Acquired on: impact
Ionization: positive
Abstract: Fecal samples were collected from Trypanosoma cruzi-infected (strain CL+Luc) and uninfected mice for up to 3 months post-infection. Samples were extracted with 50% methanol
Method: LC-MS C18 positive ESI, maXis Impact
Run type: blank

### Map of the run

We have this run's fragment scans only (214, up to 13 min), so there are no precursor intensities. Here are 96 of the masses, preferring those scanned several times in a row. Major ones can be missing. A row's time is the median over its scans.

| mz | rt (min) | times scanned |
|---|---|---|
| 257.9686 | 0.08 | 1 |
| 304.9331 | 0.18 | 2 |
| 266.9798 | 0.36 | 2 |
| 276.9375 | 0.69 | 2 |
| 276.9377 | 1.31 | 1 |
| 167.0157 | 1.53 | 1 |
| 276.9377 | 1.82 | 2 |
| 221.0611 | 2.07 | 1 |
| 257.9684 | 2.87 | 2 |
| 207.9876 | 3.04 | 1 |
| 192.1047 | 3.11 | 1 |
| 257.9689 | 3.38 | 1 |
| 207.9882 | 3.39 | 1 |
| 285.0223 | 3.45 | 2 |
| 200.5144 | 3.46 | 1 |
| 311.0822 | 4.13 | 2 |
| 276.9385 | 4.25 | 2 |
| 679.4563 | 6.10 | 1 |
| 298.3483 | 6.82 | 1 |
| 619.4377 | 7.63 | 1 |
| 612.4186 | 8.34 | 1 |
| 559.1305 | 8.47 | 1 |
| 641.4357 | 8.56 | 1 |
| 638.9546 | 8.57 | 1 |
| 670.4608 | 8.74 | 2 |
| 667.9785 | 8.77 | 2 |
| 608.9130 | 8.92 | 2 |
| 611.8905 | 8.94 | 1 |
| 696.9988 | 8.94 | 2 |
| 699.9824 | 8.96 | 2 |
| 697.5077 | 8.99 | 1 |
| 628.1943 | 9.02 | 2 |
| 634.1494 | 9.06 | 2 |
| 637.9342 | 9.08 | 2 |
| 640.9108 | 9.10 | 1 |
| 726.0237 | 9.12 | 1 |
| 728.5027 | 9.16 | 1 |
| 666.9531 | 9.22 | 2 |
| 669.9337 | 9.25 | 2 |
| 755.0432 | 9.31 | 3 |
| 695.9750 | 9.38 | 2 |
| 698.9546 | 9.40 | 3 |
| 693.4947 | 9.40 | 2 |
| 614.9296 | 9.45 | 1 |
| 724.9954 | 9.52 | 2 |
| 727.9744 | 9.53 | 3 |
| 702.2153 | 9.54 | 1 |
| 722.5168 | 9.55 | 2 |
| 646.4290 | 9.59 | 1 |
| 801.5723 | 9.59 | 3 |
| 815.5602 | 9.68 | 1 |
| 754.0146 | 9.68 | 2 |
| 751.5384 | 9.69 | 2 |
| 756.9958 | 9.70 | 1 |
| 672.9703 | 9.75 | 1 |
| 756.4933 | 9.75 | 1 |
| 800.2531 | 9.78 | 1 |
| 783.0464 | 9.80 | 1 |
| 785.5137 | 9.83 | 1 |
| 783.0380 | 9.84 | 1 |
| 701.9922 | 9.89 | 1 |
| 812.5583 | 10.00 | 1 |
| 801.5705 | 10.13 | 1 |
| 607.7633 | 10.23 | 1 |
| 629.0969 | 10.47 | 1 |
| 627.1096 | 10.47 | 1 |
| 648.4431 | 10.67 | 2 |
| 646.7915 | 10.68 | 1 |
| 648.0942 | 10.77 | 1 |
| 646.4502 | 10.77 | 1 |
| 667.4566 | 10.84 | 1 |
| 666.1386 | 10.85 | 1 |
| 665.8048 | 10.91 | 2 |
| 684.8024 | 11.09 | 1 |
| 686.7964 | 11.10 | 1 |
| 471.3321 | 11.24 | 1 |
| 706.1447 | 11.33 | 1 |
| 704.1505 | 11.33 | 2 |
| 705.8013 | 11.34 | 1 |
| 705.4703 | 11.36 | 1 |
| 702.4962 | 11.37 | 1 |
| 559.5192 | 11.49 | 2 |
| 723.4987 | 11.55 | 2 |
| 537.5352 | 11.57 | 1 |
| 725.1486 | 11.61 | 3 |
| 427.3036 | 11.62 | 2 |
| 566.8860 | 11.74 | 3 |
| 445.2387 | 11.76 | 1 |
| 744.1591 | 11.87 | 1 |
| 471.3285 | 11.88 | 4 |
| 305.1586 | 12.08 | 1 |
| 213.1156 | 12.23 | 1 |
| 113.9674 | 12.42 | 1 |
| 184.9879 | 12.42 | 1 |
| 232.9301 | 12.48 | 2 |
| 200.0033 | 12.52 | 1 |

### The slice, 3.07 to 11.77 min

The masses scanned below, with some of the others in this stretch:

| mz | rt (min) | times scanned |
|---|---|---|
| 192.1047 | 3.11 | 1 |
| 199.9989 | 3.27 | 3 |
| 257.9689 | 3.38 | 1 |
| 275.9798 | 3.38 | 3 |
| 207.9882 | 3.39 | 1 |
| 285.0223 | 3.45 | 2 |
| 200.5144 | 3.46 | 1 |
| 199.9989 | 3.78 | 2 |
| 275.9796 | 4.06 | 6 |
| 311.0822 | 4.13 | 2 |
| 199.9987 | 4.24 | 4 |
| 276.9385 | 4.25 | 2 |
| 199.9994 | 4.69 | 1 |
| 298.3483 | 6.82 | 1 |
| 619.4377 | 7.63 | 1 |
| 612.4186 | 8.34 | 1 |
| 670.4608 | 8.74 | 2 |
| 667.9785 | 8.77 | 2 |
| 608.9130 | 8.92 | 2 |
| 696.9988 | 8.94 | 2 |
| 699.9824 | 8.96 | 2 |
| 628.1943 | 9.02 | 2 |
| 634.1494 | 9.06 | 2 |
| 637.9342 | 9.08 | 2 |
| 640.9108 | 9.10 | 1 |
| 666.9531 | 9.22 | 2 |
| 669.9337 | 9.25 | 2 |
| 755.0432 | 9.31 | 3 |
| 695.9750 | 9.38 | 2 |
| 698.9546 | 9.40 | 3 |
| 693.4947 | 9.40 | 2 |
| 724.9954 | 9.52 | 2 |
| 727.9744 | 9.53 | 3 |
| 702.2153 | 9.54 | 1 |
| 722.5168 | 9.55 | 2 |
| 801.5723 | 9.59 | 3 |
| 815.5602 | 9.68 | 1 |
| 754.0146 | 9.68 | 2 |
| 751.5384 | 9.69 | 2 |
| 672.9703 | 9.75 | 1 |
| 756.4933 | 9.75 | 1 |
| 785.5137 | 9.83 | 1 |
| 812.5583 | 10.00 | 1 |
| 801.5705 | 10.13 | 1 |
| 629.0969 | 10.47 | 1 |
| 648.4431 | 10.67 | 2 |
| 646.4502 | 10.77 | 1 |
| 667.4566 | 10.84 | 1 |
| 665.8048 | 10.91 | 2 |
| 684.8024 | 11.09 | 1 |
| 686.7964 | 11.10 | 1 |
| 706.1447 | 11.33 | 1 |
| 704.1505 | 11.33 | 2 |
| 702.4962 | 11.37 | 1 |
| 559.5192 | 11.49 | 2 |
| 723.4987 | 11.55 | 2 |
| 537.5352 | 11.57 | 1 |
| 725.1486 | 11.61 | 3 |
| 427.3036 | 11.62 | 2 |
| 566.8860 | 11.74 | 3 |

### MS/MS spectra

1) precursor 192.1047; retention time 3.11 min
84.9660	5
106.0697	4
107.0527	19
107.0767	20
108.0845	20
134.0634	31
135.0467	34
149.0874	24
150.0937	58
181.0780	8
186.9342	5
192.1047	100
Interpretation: Ion formula probably C11H14NO2+. A better scan would help confirm this.

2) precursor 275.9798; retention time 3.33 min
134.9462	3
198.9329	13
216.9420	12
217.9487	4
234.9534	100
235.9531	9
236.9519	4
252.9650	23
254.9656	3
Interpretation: Likely inorganic or metal-containing ion. Confidence 0.80.

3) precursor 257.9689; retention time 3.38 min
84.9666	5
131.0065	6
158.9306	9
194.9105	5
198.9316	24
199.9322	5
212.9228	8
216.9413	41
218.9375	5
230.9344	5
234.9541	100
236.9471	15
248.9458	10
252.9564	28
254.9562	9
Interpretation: Likely inorganic or metal-containing ion. Confidence 0.80.

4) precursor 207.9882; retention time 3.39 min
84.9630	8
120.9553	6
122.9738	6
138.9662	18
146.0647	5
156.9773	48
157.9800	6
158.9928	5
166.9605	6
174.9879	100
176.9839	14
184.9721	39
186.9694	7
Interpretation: Likely inorganic or metal-containing ion. Confidence 0.80.

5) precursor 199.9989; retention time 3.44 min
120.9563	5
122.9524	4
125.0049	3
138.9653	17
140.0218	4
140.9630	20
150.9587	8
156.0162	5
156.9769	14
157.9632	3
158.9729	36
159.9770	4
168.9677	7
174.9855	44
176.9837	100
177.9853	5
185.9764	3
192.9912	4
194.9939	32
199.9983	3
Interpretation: Likely inorganic or metal-containing ion. Confidence 0.80.

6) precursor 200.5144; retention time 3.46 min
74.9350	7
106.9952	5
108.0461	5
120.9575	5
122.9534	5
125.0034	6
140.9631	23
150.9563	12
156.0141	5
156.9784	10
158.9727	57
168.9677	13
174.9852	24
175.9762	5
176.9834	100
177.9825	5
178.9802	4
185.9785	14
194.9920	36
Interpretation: Likely inorganic or metal-containing ion. Confidence 0.80.

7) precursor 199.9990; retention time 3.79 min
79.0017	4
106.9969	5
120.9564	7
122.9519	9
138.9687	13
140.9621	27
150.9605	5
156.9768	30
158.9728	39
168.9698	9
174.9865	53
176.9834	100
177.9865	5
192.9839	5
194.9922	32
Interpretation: Likely inorganic or metal-containing ion. Confidence 0.80.

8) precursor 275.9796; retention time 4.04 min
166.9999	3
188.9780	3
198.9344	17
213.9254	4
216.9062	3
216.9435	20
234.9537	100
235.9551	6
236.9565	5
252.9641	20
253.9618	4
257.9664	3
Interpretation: Likely inorganic or metal-containing ion. Confidence 0.80.

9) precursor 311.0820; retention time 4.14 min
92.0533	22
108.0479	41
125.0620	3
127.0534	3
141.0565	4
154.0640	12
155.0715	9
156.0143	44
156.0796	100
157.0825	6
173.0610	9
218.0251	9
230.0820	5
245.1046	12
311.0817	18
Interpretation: [M+H]+ of C12H14N4O4S, probably Sulfadimethoxine, COc1cc(NS(=O)(=O)c2ccc(N)cc2)nc(OC)n1. Confidence 0.79.
Ranked candidates for C12H14N4O4S [M+H]+:
- Sulfadimethoxine, COc1cc(NS(=O)(=O)c2ccc(N)cc2)nc(OC)n1, p=0.79
- sulphamoprine, COc1cc(OC)nc(NS(=O)(=O)c2ccc(N)cc2)n1, p=0.09
- Sulfadoxine, COc1ncnc(NS(=O)(=O)c2ccc(N)cc2)c1OC, p=0.05
- something else, p=0.07
Annotated peaks:
- 92.0533 C3H10NS+
- 108.0479 C3H10NOS+
- 141.0565 C7H9O3+
- 155.0715 C8H11O3+
- 218.0251 C6H8N3O4S+ (piece *S(=O)(=O)Nc1cc(OC)nc(OC)n1)
- 245.1046 C12H13N4O2+ loss of H2O2S
- 311.0817 C12H15N4O4S+ precursor

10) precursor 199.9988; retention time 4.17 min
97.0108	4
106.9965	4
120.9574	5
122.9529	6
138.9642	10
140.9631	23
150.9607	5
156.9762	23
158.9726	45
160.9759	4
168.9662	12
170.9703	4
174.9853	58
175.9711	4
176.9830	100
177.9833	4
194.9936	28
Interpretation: Likely inorganic or metal-containing ion. Confidence 0.80.

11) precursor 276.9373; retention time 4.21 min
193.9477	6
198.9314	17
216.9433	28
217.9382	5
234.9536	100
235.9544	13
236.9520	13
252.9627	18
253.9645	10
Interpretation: Likely inorganic or metal-containing ion. Confidence 0.80.

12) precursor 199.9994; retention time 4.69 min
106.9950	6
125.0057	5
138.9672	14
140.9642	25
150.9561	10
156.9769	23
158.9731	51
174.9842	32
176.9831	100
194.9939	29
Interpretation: Likely inorganic or metal-containing ion. Confidence 0.80.

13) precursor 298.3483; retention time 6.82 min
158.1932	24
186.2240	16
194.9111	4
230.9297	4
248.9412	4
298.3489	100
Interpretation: Ion formula C20H44N+; adduct and structure open.

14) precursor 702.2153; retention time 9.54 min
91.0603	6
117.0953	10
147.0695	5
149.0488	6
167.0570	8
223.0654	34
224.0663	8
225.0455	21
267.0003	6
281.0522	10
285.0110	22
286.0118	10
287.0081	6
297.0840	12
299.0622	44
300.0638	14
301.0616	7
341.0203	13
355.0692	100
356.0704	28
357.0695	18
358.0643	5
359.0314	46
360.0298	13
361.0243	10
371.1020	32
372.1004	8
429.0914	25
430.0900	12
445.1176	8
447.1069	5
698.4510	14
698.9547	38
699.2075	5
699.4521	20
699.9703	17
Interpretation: Likely siloxane background ion. Confidence 0.95.

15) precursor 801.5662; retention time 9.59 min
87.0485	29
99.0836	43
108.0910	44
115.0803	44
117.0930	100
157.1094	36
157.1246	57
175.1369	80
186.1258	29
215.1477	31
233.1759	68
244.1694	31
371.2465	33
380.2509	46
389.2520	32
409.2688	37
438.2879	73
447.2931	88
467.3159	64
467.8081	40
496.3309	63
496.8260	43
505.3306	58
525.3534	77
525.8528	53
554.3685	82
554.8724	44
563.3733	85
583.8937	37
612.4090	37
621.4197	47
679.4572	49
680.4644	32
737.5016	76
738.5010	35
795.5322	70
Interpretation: No annotation.

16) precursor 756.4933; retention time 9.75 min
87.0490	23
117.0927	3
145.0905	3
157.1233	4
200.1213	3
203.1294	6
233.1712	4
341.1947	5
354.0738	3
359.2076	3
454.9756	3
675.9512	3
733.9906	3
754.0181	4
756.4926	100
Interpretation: Ion formula probably C40H70NO12+.

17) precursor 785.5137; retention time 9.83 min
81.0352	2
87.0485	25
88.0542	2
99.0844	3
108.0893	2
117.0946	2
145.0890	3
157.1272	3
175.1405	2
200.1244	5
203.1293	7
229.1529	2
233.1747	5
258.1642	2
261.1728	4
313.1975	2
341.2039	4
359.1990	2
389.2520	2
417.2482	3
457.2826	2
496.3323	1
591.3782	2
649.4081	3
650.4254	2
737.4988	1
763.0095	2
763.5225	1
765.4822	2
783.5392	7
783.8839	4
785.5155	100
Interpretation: Ion formula probably C41H74N2O10P+. A better scan would help confirm this.

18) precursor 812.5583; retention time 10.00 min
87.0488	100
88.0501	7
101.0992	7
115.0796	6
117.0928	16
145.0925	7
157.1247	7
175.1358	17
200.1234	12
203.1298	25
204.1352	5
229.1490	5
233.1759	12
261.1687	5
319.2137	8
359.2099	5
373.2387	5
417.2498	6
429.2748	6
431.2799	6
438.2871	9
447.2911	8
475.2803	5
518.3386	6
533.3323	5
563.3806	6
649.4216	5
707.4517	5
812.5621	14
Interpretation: Not annotated.

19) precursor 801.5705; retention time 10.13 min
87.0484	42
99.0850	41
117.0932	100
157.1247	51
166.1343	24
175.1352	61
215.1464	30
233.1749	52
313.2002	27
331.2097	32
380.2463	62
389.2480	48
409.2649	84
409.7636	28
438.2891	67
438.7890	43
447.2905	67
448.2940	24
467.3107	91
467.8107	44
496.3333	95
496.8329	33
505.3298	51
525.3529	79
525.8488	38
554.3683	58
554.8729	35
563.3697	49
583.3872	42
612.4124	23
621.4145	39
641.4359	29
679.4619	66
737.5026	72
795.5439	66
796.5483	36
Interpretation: No confident match or formula.

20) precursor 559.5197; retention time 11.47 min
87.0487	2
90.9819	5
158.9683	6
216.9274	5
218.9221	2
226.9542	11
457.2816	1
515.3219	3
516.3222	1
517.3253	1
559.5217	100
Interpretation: Likely inorganic or metal-containing ion. Confidence 0.80.

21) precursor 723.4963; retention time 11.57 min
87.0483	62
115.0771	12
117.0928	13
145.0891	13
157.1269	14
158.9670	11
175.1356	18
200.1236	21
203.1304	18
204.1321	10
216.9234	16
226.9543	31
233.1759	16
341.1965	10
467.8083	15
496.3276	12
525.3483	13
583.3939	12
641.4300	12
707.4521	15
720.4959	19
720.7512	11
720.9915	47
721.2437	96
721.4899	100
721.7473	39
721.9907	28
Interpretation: No annotation.

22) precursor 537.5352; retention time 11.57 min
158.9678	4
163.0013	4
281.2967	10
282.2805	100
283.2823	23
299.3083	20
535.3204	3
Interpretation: [M+H]+ of C34H68N2O2; a weak lead is N-[2-(hexadecanoylamino)ethyl]hexadecanamide, CCCCCCCCCCCCCCCC(=O)NCCNC(=O)CCCCCCCCCCCCCCC or something close to it. Confidence 0.68.
Annotated peaks:
- 281.2967 C18H37N2+
- 282.2805 C18H36NO+
- 299.3083 C18H39N2O+

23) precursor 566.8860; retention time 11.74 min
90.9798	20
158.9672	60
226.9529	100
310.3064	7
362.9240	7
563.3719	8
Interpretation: Likely salt cluster ion. Confidence 0.80.

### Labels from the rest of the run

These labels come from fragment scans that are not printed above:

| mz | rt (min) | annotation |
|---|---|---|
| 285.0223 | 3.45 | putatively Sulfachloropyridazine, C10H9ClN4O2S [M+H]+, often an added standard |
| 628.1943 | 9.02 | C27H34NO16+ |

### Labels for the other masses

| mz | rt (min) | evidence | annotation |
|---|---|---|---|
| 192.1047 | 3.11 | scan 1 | tentatively C11H14NO2+ |
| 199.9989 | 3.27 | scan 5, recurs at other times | probably an inorganic or metal-containing ion (perhaps background, or a peak's tail) |
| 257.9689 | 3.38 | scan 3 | probably an inorganic or metal-containing ion |
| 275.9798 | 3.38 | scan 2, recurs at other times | probably an inorganic or metal-containing ion (perhaps background, or a peak's tail) |
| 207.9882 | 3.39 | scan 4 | probably an inorganic or metal-containing ion |
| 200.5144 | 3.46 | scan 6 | probably an inorganic or metal-containing ion |
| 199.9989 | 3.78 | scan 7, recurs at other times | probably an inorganic or metal-containing ion (perhaps background, or a peak's tail) |
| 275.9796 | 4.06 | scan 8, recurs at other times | probably an inorganic or metal-containing ion (perhaps background, or a peak's tail) |
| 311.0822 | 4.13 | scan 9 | likely Sulfadimethoxine, C12H14N4O4S [M+H]+, often an added standard |
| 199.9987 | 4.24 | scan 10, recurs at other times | probably an inorganic or metal-containing ion (perhaps background, or a peak's tail) |
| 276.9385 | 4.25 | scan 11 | probably an inorganic or metal-containing ion |
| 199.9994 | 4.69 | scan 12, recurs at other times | probably an inorganic or metal-containing ion (perhaps background, or a peak's tail) |
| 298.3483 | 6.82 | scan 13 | probably C20H44N+ |
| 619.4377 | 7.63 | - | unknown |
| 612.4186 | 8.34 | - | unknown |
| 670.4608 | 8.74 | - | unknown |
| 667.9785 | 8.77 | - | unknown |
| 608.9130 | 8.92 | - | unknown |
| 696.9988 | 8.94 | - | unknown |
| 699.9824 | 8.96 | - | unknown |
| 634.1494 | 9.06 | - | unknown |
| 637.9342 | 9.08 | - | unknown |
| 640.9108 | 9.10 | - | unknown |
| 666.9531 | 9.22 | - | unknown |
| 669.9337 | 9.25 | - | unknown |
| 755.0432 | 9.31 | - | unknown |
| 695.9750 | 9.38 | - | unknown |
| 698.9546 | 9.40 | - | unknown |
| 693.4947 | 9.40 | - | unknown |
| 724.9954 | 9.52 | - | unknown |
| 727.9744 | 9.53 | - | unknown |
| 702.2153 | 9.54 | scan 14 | probably a siloxane background ion |
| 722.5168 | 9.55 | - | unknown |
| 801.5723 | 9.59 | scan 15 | unknown |
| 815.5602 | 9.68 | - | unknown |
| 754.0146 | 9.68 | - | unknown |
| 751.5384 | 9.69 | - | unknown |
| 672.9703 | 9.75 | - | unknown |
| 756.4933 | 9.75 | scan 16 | tentatively C40H70NO12+ |
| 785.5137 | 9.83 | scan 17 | tentatively C41H74N2O10P+ |
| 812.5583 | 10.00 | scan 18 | unknown |
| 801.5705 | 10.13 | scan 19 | unknown |
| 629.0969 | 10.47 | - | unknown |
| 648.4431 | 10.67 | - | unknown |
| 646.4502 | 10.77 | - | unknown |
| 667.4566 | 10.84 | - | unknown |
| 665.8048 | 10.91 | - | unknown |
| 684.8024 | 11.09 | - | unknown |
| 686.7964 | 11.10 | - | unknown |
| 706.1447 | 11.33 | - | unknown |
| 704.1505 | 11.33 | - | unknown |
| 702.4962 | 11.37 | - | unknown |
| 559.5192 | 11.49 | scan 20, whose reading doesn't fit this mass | unknown |
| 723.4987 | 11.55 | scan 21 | unknown |
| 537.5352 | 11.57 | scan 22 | tentatively N-[2-(hexadecanoylamino)ethyl]hexadecanamide or an isomer, C34H68N2O2 [M+H]+, usually a lab contaminant |
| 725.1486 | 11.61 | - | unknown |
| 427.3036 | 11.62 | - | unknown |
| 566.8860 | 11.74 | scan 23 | probably a salt cluster ion |